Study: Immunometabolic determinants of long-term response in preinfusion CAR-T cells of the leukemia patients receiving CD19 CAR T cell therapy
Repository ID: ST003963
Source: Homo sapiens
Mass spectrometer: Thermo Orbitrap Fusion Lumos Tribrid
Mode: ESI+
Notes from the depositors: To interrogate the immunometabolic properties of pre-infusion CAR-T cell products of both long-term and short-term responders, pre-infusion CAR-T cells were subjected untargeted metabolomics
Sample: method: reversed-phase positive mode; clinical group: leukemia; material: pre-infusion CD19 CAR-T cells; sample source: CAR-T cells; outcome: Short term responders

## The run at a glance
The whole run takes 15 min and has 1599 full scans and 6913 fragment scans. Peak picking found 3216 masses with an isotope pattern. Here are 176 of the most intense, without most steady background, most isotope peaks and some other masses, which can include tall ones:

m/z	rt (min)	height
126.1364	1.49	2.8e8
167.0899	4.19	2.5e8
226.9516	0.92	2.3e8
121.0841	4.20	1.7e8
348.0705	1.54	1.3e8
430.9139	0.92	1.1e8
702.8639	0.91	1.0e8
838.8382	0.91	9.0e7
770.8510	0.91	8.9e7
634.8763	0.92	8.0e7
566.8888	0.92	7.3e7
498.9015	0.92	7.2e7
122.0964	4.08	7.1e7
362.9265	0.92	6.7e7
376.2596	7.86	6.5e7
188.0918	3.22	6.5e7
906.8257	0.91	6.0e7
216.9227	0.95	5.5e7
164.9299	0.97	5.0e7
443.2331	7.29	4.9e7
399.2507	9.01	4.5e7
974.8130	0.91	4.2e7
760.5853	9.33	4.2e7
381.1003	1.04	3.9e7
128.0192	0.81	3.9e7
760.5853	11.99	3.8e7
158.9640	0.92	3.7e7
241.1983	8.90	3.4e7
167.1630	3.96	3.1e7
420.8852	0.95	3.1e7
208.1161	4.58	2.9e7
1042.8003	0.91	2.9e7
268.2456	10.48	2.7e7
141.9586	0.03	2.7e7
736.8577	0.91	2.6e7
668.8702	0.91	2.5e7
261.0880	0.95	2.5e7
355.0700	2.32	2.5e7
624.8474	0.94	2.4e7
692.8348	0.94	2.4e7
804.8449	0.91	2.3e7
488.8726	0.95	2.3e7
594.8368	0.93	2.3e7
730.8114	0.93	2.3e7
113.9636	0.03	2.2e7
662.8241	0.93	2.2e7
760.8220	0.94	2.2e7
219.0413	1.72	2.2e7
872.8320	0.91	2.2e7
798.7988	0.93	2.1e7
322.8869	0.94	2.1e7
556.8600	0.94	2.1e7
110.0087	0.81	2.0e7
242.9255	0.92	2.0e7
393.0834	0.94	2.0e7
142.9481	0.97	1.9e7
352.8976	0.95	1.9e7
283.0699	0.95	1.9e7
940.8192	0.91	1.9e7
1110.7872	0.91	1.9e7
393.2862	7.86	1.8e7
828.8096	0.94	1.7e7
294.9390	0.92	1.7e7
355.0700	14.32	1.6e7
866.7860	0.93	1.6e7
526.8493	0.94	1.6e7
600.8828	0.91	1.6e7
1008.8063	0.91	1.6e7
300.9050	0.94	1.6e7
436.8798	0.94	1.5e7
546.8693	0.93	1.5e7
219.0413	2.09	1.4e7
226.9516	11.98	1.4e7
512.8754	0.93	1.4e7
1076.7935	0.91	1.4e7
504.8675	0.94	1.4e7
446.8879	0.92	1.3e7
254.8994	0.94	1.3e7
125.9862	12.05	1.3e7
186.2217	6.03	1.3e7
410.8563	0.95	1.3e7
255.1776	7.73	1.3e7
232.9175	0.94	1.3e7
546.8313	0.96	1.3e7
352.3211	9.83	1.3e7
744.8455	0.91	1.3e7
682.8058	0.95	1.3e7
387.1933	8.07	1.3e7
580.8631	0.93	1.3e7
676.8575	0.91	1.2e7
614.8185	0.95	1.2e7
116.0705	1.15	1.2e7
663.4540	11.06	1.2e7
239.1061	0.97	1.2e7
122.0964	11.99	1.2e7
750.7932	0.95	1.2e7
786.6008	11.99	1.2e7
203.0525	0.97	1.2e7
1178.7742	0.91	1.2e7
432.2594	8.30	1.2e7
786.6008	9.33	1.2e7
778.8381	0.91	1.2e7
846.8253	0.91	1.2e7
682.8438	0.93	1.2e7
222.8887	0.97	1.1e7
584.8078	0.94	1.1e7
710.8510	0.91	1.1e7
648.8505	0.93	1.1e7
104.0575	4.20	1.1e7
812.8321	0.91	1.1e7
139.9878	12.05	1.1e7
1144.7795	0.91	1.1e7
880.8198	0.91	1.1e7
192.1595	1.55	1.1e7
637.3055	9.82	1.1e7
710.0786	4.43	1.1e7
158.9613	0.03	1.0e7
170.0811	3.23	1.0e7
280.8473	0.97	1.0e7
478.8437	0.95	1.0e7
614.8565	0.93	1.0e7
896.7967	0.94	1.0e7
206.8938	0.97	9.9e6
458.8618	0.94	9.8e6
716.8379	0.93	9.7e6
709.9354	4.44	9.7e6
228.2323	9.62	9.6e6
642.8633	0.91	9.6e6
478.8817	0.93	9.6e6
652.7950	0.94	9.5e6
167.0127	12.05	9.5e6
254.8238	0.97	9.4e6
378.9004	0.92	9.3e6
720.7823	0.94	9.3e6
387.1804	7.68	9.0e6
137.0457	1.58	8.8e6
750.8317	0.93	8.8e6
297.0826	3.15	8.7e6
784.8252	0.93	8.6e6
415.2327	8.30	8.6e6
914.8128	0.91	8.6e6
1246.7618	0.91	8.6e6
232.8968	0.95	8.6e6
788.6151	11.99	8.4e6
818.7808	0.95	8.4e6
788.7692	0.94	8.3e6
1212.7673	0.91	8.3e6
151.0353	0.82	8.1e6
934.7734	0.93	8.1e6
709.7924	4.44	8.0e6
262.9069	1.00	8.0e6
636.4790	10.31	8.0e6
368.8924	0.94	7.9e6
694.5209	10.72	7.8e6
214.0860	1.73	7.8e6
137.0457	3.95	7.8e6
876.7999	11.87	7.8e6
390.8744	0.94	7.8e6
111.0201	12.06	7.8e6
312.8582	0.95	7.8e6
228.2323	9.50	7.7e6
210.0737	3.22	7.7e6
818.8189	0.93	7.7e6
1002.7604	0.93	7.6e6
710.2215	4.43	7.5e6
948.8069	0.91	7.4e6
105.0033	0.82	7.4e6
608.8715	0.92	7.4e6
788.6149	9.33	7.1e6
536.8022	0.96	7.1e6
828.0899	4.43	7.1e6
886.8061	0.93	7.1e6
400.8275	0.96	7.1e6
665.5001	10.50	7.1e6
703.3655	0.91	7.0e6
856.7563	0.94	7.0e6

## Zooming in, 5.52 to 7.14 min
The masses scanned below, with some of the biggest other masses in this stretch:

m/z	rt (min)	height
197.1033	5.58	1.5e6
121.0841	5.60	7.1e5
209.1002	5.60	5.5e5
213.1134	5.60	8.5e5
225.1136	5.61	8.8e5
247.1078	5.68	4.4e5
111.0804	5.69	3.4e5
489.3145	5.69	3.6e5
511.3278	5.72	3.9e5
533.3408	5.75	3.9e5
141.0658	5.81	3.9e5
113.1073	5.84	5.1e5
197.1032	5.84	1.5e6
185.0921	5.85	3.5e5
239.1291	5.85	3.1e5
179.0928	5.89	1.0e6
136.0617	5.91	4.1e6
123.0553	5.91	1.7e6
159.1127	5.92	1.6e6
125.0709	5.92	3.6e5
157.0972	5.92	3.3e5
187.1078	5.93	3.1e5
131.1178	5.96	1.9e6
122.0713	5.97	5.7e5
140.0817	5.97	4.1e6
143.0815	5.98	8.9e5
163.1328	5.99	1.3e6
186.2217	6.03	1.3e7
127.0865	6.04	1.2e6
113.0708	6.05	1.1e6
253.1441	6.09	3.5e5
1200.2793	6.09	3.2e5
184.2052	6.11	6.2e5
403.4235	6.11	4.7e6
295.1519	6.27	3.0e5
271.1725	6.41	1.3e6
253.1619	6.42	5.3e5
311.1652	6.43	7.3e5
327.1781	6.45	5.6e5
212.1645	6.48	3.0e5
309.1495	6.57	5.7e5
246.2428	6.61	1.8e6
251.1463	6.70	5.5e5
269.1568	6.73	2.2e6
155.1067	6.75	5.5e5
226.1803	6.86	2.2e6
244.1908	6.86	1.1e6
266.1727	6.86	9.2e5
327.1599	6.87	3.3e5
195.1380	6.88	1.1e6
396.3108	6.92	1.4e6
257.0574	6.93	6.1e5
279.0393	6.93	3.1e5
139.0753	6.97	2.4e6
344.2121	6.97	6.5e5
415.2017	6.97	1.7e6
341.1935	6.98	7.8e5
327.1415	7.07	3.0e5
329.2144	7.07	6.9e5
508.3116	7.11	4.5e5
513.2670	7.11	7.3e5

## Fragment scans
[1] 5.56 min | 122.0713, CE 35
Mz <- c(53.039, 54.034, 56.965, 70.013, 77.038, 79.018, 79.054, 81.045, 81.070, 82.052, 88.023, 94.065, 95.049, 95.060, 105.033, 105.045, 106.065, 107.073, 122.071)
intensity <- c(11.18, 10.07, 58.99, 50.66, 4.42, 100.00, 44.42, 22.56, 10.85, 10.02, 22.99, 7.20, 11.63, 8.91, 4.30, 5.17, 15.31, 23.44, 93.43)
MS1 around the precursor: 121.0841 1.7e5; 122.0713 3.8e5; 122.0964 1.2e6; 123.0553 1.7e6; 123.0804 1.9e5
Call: The ion is C6H8N3+. Another ion of the same compound would help confirm this. The spectrum may be mixed.

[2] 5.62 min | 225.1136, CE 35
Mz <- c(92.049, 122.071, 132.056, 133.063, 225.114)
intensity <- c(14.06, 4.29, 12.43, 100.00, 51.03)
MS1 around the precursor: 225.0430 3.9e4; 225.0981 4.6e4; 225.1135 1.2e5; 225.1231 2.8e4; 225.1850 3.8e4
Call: Likely formula C13H12N4 ([M+H]+, ion C13H13N4+).
Fragment ions: 225.114: precursor; 133.063: C7H7N3+•; 132.056: C7H6N3+ loss of C6H7N; 122.071: C6H8N3+; 92.049: C6H6N+
Ranked candidates: 1-(1H-benzimidazol-2-yl)-2-phenylhydrazine, c1ccc(NNc2nc3ccccc3[nH]2)cc1 as [M+H]+ 29%; 1,5-Diphenylcarbazide, O=C(NNc1ccccc1)NNc1ccccc1 as [M+H-H2O]+ 4%; something else 67%

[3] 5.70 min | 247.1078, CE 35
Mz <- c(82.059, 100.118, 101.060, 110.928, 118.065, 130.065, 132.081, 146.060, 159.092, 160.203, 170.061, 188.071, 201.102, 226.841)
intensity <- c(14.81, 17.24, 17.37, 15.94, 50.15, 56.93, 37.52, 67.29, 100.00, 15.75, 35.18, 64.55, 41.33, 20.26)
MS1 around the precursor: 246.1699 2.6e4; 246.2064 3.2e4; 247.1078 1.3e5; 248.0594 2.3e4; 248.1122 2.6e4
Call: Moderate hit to N-Acetyltryptophan, CC(O)=NC(Cc1c[nH]c2ccccc12)C(=O)O; C13H14N2O3 as [M+H]+. The formula is firmer than the structure.
Fragment ions: 201.102: C12H13N2O+ loss of CH2O2; 188.071: C11H10NO2+ loss of C2H5NO; 170.061: C11H8NO+ loss of C2H7NO2; 159.092: C10H11N2+ loss of C3H4O3; 146.060: C9H8NO+; 132.081: C9H10N+; 130.065: C9H8N+; 118.065: C8H8N+

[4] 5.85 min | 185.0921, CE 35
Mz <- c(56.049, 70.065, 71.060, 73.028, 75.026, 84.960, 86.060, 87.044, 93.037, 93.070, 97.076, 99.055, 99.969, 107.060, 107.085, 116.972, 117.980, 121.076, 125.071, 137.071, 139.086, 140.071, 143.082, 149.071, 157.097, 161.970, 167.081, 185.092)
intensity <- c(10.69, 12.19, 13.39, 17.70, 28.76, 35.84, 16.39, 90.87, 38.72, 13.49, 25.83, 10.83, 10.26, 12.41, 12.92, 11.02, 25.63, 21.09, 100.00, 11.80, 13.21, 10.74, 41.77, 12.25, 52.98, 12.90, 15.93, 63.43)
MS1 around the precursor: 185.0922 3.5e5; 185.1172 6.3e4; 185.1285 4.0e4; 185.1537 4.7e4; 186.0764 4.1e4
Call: Ion formula probably C8H13N2O3+.
Fragment ions: 185.092: precursor; 167.081: C8H11N2O2+ loss of H2O; 157.097: C7H13N2O2+ loss of CO; 149.071: C8H9N2O+ loss of 2 H2O; 143.082: C6H11N2O2+ loss of C2H2O; 140.071: C7H10NO2+ loss of CH3NO; 139.086: C7H11N2O+ loss of CH2O2; 137.071: C7H9N2O+ loss of CH4O2; 125.071: C6H9N2O+ loss of C2H4O2; 121.076: C7H9N2+ loss of CH2O2 + H2O; 107.060: C6H7N2+ loss of C2H6O3; 99.055: C4H7N2O+ loss of C4H6O2; 97.076: C5H9N2+ loss of C3H4O3; 93.070: C7H9+ loss of CH4N2O3; 87.044: C4H7O2+ loss of C4H6N2O; 86.060: C4H8NO+ loss of C4H5NO2; 73.028: C3H5O2+; 71.060: C3H7N2+; 70.065: C4H8N+; 56.049: C3H6N+

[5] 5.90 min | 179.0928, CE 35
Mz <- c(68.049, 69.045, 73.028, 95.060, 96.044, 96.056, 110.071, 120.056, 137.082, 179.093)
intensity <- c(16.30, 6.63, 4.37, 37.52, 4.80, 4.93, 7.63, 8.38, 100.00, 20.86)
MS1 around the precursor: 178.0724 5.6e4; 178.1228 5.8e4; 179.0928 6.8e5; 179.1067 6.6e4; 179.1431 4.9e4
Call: The ion is C8H11N4O+.
Fragment ions: 179.093: precursor; 137.082: C6H9N4+ loss of C2H2O; 120.056: C6H6N3+ loss of C2H5NO; 110.071: C5H8N3+ loss of C3H3NO; 96.056: C4H6N3+ loss of C4H5NO; 96.044: C5H6NO+ loss of C3H5N3; 95.060: C5H7N2+ loss of C3H4N2O; 69.045: C3H5N2+; 68.049: C4H6N+

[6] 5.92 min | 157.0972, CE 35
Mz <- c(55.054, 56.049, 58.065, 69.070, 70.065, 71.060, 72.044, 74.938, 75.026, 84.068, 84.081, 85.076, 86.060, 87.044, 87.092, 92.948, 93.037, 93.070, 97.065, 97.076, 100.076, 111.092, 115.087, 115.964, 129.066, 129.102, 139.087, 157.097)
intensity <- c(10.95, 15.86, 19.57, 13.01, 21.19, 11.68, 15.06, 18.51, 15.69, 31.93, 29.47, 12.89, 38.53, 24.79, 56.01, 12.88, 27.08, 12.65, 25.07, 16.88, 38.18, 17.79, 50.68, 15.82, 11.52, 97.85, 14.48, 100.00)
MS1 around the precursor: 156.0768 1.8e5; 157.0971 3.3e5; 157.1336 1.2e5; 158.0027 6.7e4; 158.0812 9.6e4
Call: The ion is C7H13N2O2+.
Fragment ions: 157.097: precursor; 139.087: C7H11N2O+ loss of H2O; 129.102: C6H13N2O+ loss of CO; 129.066: C5H9N2O2+ loss of C2H4; 115.087: C5H11N2O+ loss of C2H2O; 111.092: C6H11N2+ loss of CH2O2; 100.076: C5H10NO+ loss of C2H3NO; 97.076: C5H9N2+ loss of C2H4O2; 97.065: C6H9O+ loss of CH4N2O; 87.092: C4H11N2+ loss of C3H2O2; 87.044: C4H7O2+ loss of C3H6N2; 86.060: C4H8NO+ loss of C3H5NO; 85.076: C4H9N2+ loss of C3H4O2; 84.081: C5H10N+ loss of C2H3NO2; 72.044: C3H6NO+ loss of C4H7NO; 71.060: C3H7N2+ loss of C4H6O2; 70.065: C4H8N+ loss of C3H5NO2; 69.070: C5H9+ loss of C2H4N2O2; 58.065: C3H8N+ loss of C4H5NO2; 56.049: C3H6N+; 55.054: C4H7+

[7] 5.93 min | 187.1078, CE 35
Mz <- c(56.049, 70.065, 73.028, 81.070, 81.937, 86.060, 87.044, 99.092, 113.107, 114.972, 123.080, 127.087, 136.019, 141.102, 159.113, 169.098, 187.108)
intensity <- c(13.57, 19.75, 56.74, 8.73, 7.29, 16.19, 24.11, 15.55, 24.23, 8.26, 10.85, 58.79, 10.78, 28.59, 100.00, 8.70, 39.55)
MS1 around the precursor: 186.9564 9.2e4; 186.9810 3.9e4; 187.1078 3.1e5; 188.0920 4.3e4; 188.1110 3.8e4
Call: Likely formula C8H14N2O3 ([M+H]+, ion C8H15N2O3+).
Fragment ions: 187.108: precursor; 169.098: C8H13N2O2+ loss of H2O; 159.113: C7H15N2O2+ loss of CO; 141.102: C7H13N2O+ loss of CH2O2; 127.087: C6H11N2O+ loss of C2H4O2; 113.107: C6H13N2+ loss of C2H2O3; 99.092: C5H11N2+ loss of C3H4O3; 87.044: C4H7O2+; 86.060: C4H8NO+; 81.070: C6H9+; 73.028: C3H5O2+; 70.065: C4H8N+; 56.049: C3H6N+

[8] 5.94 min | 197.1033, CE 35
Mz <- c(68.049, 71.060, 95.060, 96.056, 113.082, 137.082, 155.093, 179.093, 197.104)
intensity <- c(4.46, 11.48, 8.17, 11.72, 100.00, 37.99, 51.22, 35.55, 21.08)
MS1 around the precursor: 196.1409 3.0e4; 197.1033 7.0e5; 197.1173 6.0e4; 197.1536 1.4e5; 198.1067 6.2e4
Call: Likely formula C8H12N4O2 ([M+H]+, ion C8H13N4O2+).
Fragment ions: 197.104: precursor; 179.093: C8H11N4O+ loss of H2O; 155.093: C6H11N4O+ loss of C2H2O; 137.082: C6H9N4+ loss of C2H4O2; 113.082: C4H9N4+ loss of C4H4O2; 96.056: C4H6N3+; 95.060: C5H7N2+; 71.060: C3H7N2+; 68.049: C4H6N+

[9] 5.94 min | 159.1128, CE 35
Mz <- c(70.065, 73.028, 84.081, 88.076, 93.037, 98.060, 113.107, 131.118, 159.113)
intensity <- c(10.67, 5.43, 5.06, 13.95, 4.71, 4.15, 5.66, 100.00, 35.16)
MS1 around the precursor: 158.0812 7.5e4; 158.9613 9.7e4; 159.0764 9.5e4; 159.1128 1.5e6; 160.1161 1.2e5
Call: The ion is C7H15N2O2+.
Fragment ions: 159.113: precursor; 131.118: C6H15N2O+ loss of CO; 113.107: C6H13N2+ loss of CH2O2; 98.060: C5H8NO+ loss of C2H7NO; 88.076: C4H10NO+ loss of C3H5NO; 84.081: C5H10N+ loss of C2H5NO2; 73.028: C3H5O2+ loss of C4H10N2; 70.065: C4H8N+ loss of C3H7NO2

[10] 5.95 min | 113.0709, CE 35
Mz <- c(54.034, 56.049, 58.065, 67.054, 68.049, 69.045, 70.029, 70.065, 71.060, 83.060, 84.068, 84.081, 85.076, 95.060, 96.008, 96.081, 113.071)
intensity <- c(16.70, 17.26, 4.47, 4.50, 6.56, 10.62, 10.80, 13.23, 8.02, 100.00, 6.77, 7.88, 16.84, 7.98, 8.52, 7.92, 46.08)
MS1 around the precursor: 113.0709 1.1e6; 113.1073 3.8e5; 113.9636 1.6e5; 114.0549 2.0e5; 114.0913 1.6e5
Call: The ion is C5H9N2O+.
Fragment ions: 113.071: precursor; 95.060: C5H7N2+ loss of H2O; 85.076: C4H9N2+ loss of CO; 83.060: C4H7N2+ loss of CH2O; 71.060: C3H7N2+ loss of C2H2O; 70.065: C4H8N+ loss of HNCO; 70.029: C3H4NO+ loss of C2H5N; 69.045: C3H5N2+ loss of C2H4O; 68.049: C4H6N+ loss of CH3NO; 58.065: C3H8N+ loss of C2HNO; 56.049: C3H6N+ loss of C2H3NO; 54.034: C3H4N+ loss of C2H5NO

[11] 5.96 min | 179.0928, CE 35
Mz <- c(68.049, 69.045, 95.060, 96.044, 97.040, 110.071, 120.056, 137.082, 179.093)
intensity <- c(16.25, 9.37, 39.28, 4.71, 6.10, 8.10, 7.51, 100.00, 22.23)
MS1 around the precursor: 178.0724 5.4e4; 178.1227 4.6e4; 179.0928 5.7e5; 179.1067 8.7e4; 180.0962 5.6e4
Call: The ion is C8H11N4O+.
Fragment ions: 179.093: precursor; 137.082: C6H9N4+ loss of C2H2O; 120.056: C6H6N3+ loss of C2H5NO; 110.071: C5H8N3+ loss of C3H3NO; 97.040: C4H5N2O+ loss of C4H6N2; 96.044: C5H6NO+ loss of C3H5N3; 95.060: C5H7N2+ loss of C3H4N2O; 69.045: C3H5N2+; 68.049: C4H6N+

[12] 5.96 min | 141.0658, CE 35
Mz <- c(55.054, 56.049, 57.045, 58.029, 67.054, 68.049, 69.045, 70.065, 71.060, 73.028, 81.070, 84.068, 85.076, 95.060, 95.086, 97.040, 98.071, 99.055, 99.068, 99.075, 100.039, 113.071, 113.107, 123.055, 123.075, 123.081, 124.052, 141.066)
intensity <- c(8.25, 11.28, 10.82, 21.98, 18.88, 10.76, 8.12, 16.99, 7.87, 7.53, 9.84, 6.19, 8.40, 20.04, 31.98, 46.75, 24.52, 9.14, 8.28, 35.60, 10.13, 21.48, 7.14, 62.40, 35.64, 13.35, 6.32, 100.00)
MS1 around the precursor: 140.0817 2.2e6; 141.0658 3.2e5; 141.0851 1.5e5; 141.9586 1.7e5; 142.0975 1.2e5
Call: The ion is C6H9N2O2+.
Fragment ions: 141.066: precursor; 123.055: C6H7N2O+ loss of H2O; 113.071: C5H9N2O+ loss of CO; 100.039: C4H6NO2+ loss of C2H3N; 99.055: C4H7N2O+ loss of C2H2O; 97.040: C4H5N2O+ loss of C2H4O; 95.060: C5H7N2+ loss of CH2O2; 85.076: C4H9N2+ loss of C2O2; 73.028: C3H5O2+ loss of C3H4N2; 71.060: C3H7N2+ loss of C3H2O2; 70.065: C4H8N+ loss of C2HNO2; 69.045: C3H5N2+ loss of C3H4O2; 68.049: C4H6N+ loss of C2H3NO2; 67.054: C5H7+ loss of CH2N2O2; 58.029: C2H4NO+ loss of C4H5NO; 57.045: C2H5N2+ loss of C4H4O2; 56.049: C3H6N+ loss of C3H3NO2; 55.054: C4H7+ loss of C2H2N2O2

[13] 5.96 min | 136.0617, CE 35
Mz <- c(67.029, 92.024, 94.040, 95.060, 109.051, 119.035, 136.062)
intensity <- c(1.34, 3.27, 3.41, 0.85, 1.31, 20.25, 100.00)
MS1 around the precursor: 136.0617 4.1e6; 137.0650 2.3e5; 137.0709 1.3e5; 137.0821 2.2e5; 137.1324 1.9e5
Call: [M+H]+ of Adenine (C5H5N5); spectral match. n1cnc2[nH]cnc2c1N.
Fragment ions: 136.062: precursor; 119.035: C5H3N4+ loss of NH3; 109.051: C4H5N4+ loss of HCN; 94.040: C4H4N3+ loss of CH2N2; 92.024: C4H2N3+ loss of CH4N2; 67.029: C3H3N2+ loss of C2H3N3

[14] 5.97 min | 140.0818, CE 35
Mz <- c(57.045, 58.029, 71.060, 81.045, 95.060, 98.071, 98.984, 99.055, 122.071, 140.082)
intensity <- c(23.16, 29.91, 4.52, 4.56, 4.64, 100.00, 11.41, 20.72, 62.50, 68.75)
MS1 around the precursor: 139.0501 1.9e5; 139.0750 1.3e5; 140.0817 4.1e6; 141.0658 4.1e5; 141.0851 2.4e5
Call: Likely formula C6H9N3O ([M+H]+, ion C6H10N3O+).
Fragment ions: 140.082: precursor; 122.071: C6H8N3+ loss of H2O; 99.055: C4H7N2O+ loss of C2H3N; 98.071: C4H8N3+ loss of C2H2O; 95.060: C5H7N2+ loss of CH3NO; 81.045: C4H5N2+ loss of C2H5NO; 71.060: C3H7N2+ loss of C3H3NO; 58.029: C2H4NO+ loss of C4H6N2; 57.045: C2H5N2+ loss of C4H5NO
Ranked candidates: N-(3-methyl-1H-imidazol-3-ium-5-yl)acetamide, CC(=O)Nc1c[n+](C)c[nH]1 as [M+H]+ 6%; N-(1-methylpyrazol-4-yl)acetamide, CC(=O)Nc1cnn(C)c1 as [M+H]+ 6%; something else 88%

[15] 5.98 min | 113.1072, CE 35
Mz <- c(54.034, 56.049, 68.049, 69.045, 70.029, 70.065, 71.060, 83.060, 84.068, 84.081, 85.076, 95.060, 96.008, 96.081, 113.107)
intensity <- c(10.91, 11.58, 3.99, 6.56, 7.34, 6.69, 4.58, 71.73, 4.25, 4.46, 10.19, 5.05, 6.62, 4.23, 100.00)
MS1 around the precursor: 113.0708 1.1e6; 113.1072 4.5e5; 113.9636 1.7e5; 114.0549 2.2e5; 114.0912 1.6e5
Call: The ion is C6H13N2+. Possibly formed in the source.
Fragment ions: 113.107: precursor; 96.081: C6H10N+ loss of NH3; 85.076: C4H9N2+ loss of C2H4; 84.081: C5H10N+ loss of CH3N; 83.060: C4H7N2+ loss of C2H6; 71.060: C3H7N2+ loss of C3H6; 70.065: C4H8N+ loss of C2H5N; 69.045: C3H5N2+ loss of C3H8; 68.049: C4H6N+ loss of C2H7N; 56.049: C3H6N+ loss of C3H7N; 54.034: C3H4N+ loss of C3H9N

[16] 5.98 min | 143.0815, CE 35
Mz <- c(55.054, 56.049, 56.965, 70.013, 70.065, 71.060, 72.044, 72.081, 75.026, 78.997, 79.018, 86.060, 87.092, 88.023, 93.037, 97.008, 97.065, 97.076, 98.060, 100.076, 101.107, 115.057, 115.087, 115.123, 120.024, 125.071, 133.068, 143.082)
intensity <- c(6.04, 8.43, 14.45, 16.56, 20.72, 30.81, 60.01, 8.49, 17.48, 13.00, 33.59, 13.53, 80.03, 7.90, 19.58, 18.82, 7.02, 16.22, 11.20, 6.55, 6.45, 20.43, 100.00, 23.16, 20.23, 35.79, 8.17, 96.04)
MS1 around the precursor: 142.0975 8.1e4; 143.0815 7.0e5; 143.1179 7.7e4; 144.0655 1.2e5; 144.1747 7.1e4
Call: The ion is C6H11N2O2+.
Fragment ions: 143.082: precursor; 125.071: C6H9N2O+ loss of H2O; 115.087: C5H11N2O+ loss of CO; 100.076: C5H10NO+ loss of HNCO; 98.060: C5H8NO+ loss of CH3NO; 97.076: C5H9N2+ loss of CH2O2; 87.092: C4H11N2+ loss of C2O2; 86.060: C4H8NO+ loss of C2H3NO; 79.018: C5H3O+; 72.081: C4H10N+ loss of C2HNO2; 72.044: C3H6NO+ loss of C3H5NO; 71.060: C3H7N2+ loss of C3H4O2; 70.065: C4H8N+ loss of C2H3NO2; 56.049: C3H6N+ loss of C3H5NO2; 55.054: C4H7+ loss of C2H4N2O2

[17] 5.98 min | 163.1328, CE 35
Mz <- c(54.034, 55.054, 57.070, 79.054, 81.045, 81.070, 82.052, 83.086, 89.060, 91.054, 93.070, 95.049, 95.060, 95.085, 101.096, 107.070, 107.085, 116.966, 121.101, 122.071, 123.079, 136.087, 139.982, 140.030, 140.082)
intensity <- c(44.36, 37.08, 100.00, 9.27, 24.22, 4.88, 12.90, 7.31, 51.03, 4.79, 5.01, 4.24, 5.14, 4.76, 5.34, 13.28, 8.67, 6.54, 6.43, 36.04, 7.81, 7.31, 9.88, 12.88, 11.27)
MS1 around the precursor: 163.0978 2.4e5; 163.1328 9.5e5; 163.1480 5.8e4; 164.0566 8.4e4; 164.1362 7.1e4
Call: Likely formula C8H18O3 ([M+H]+, ion C8H19O3+).
Fragment ions: 107.070: C4H11O3+ loss of C4H8; 101.096: C6H13O+ loss of C2H6O2; 95.085: C7H11+; 93.070: C7H9+; 89.060: C4H9O2+ loss of C4H10O; 83.086: C6H11+; 81.070: C6H9+; 79.054: C6H7+; 57.070: C4H9+; 55.054: C4H7+

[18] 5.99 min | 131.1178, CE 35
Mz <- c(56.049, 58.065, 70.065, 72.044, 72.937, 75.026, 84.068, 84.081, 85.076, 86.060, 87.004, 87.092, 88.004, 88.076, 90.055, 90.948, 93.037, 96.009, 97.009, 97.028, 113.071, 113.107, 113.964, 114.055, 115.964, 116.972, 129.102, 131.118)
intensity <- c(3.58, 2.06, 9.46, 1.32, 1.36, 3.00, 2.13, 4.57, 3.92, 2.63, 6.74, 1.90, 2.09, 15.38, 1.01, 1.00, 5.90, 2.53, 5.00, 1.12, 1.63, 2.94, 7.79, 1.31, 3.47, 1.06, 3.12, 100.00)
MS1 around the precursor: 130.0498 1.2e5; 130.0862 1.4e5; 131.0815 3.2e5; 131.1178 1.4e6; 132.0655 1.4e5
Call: The ion is C6H15N2O+. Possibly formed in the source.
Fragment ions: 131.118: precursor; 113.107: C6H13N2+ loss of H2O; 88.076: C4H10NO+ loss of C2H5N; 87.092: C4H11N2+ loss of C2H4O; 86.060: C4H8NO+ loss of C2H7N; 85.076: C4H9N2+ loss of C2H6O; 84.081: C5H10N+ loss of CH5NO; 72.044: C3H6NO+ loss of C3H9N; 70.065: C4H8N+ loss of C2H7NO; 58.065: C3H8N+ loss of C3H7NO; 56.049: C3H6N+ loss of C3H9NO

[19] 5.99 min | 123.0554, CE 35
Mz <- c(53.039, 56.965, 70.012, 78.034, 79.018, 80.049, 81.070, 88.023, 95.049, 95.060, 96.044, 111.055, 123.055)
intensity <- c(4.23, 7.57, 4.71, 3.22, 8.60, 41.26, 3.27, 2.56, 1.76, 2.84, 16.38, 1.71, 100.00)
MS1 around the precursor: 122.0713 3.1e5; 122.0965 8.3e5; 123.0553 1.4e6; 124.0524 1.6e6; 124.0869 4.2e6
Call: Level 3: C6H6N2O | [M+H]+ | Nicotinamide or isomer | NC(=O)c1cccnc1 Ambiguous: Isonicotinamide (NC(=O)c1ccncc1) fits too.
Fragment ions: 123.055: precursor; 96.044: C5H6NO+ loss of HCN; 80.049: C5H6N+ loss of HNCO; 78.034: C5H4N+ loss of CH3NO; 53.039: C4H5+ loss of C2H2N2O

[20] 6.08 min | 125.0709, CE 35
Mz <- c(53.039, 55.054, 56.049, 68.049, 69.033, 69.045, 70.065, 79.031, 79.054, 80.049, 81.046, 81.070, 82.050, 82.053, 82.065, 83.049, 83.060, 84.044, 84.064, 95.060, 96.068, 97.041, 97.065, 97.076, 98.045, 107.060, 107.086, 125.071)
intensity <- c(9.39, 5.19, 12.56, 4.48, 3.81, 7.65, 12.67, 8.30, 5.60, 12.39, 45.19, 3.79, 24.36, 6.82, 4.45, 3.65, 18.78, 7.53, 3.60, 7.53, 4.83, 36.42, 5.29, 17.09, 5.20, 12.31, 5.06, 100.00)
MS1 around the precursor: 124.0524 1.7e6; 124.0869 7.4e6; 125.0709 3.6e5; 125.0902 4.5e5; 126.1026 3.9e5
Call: The ion is C6H9N2O+. The spectrum may be mixed.

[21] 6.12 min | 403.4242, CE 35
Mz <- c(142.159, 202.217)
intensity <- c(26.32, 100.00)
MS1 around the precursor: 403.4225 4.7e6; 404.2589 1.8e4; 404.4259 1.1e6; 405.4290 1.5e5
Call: Likely formula C12H27NO ([2M+H]+, ion C24H55N2O2+). Another ion of the same compound would help confirm this.
Fragment ions: 202.217: C12H28NO+; 142.159: C9H20N+

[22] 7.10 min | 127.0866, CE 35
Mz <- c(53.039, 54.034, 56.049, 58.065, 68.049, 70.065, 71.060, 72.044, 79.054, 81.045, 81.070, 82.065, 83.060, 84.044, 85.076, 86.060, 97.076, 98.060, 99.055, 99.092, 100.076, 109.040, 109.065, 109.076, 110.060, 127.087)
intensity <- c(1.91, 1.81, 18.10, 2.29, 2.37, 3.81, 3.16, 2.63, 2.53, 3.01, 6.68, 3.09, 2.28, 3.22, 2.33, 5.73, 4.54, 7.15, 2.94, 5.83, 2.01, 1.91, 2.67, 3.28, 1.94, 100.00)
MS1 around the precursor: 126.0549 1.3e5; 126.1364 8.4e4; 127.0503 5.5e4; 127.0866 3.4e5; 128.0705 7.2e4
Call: The ion is C6H11N2O+.
Fragment ions: 127.087: precursor; 110.060: C6H8NO+ loss of NH3; 109.076: C6H9N2+ loss of H2O; 100.076: C5H10NO+ loss of HCN; 99.092: C5H11N2+ loss of CO; 99.055: C4H7N2O+ loss of C2H4; 98.060: C5H8NO+ loss of CH3N; 97.076: C5H9N2+ loss of CH2O; 86.060: C4H8NO+ loss of C2H3N; 85.076: C4H9N2+ loss of C2H2O; 84.044: C4H6NO+ loss of C2H5N; 83.060: C4H7N2+ loss of C2H4O; 82.065: C5H8N+ loss of CH3NO; 81.045: C4H5N2+ loss of C2H6O; 72.044: C3H6NO+ loss of C3H5N; 71.060: C3H7N2+ loss of C3H4O; 70.065: C4H8N+ loss of C2H3NO; 68.049: C4H6N+ loss of C2H5NO; 58.065: C3H8N+ loss of C3H3NO; 56.049: C3H6N+ loss of C3H5NO; 54.034: C3H4N+ loss of C3H7NO; 53.039: C4H5+ loss of C2H6N2O

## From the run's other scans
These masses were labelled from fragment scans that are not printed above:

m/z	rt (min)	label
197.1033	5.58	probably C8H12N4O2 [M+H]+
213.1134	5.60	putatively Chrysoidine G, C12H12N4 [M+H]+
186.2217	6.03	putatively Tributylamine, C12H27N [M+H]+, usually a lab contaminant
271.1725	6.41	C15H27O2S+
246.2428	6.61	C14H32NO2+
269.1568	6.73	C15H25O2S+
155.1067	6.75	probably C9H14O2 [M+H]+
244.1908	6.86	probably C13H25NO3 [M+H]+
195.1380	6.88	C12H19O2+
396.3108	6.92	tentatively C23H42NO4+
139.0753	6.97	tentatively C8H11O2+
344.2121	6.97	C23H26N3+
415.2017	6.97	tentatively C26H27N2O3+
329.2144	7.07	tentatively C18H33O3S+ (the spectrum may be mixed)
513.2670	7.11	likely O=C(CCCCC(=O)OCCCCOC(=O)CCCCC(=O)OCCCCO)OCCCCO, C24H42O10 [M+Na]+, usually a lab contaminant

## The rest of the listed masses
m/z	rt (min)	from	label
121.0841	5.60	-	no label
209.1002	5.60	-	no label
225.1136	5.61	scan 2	probably C13H12N4 [M+H]+
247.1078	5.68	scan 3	tentatively N-Acetyltryptophan or an isomer, C13H14N2O3 [M+H]+
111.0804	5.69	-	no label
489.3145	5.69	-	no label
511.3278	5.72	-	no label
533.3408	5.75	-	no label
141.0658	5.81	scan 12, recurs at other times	C6H9N2O2+ (perhaps background, or a peak's tail)
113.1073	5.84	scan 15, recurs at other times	C6H13N2+ (perhaps background, or a peak's tail)
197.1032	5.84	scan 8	probably C8H12N4O2 [M+H]+
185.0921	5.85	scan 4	tentatively C8H13N2O3+
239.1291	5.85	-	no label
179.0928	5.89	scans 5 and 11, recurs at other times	C8H11N4O+ (perhaps background, or a peak's tail)
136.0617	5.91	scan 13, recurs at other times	putatively Adenine, C5H5N5 [M+H]+ (perhaps background, or a peak's tail)
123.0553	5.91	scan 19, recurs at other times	tentatively Nicotinamide or an isomer, C6H6N2O [M+H]+ (perhaps background, or a peak's tail)
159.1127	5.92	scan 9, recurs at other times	C7H15N2O2+ (perhaps background, or a peak's tail)
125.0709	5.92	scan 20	probably C6H9N2O+ (the spectrum may be mixed)
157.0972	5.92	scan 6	C7H13N2O2+
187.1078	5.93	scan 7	probably C8H14N2O3 [M+H]+
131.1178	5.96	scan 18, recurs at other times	C6H15N2O+ (perhaps background, or a peak's tail)
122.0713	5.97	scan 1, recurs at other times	probably C6H8N3+ (the spectrum may be mixed) (perhaps background, or a peak's tail)
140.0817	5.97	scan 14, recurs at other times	probably C6H9N3O [M+H]+ (perhaps background, or a peak's tail)
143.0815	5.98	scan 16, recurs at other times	C6H11N2O2+ (perhaps background, or a peak's tail)
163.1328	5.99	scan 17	probably C8H18O3 [M+H]+
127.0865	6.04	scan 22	C6H11N2O+
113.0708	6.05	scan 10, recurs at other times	C5H9N2O+ (perhaps background, or a peak's tail)
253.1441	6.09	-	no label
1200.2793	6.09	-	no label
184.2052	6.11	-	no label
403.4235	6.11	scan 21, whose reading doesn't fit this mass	no label
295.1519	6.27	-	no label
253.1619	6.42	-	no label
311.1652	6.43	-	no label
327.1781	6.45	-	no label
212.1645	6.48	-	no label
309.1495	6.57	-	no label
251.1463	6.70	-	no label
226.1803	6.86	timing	probably [M+H-H2O]+ of the molecule that gives 244.1908 (C13H25NO3)
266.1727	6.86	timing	probably [M+Na]+ of the molecule that gives 244.1908 (C13H25NO3)
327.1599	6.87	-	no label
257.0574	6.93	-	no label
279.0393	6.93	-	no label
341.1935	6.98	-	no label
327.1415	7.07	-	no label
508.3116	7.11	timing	probably [M+NH4]+ of the molecule that gives 513.2670 (C24H42O10), usually a lab contaminant

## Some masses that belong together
- At 6.86 min, 3 masses probably come from one molecule, C13H25NO3: 244.1908 [M+H]+, 266.1727 [M+Na]+ and 226.1803 [M+H-H2O]+.
- At 7.11 min, 2 masses probably come from one molecule, likely O=C(CCCCC(=O)OCCCCOC(=O)CCCCC(=O)OCCCCO)OCCCCO (C24H42O10), usually a lab contaminant: 513.2670 [M+Na]+ and 508.3116 [M+NH4]+.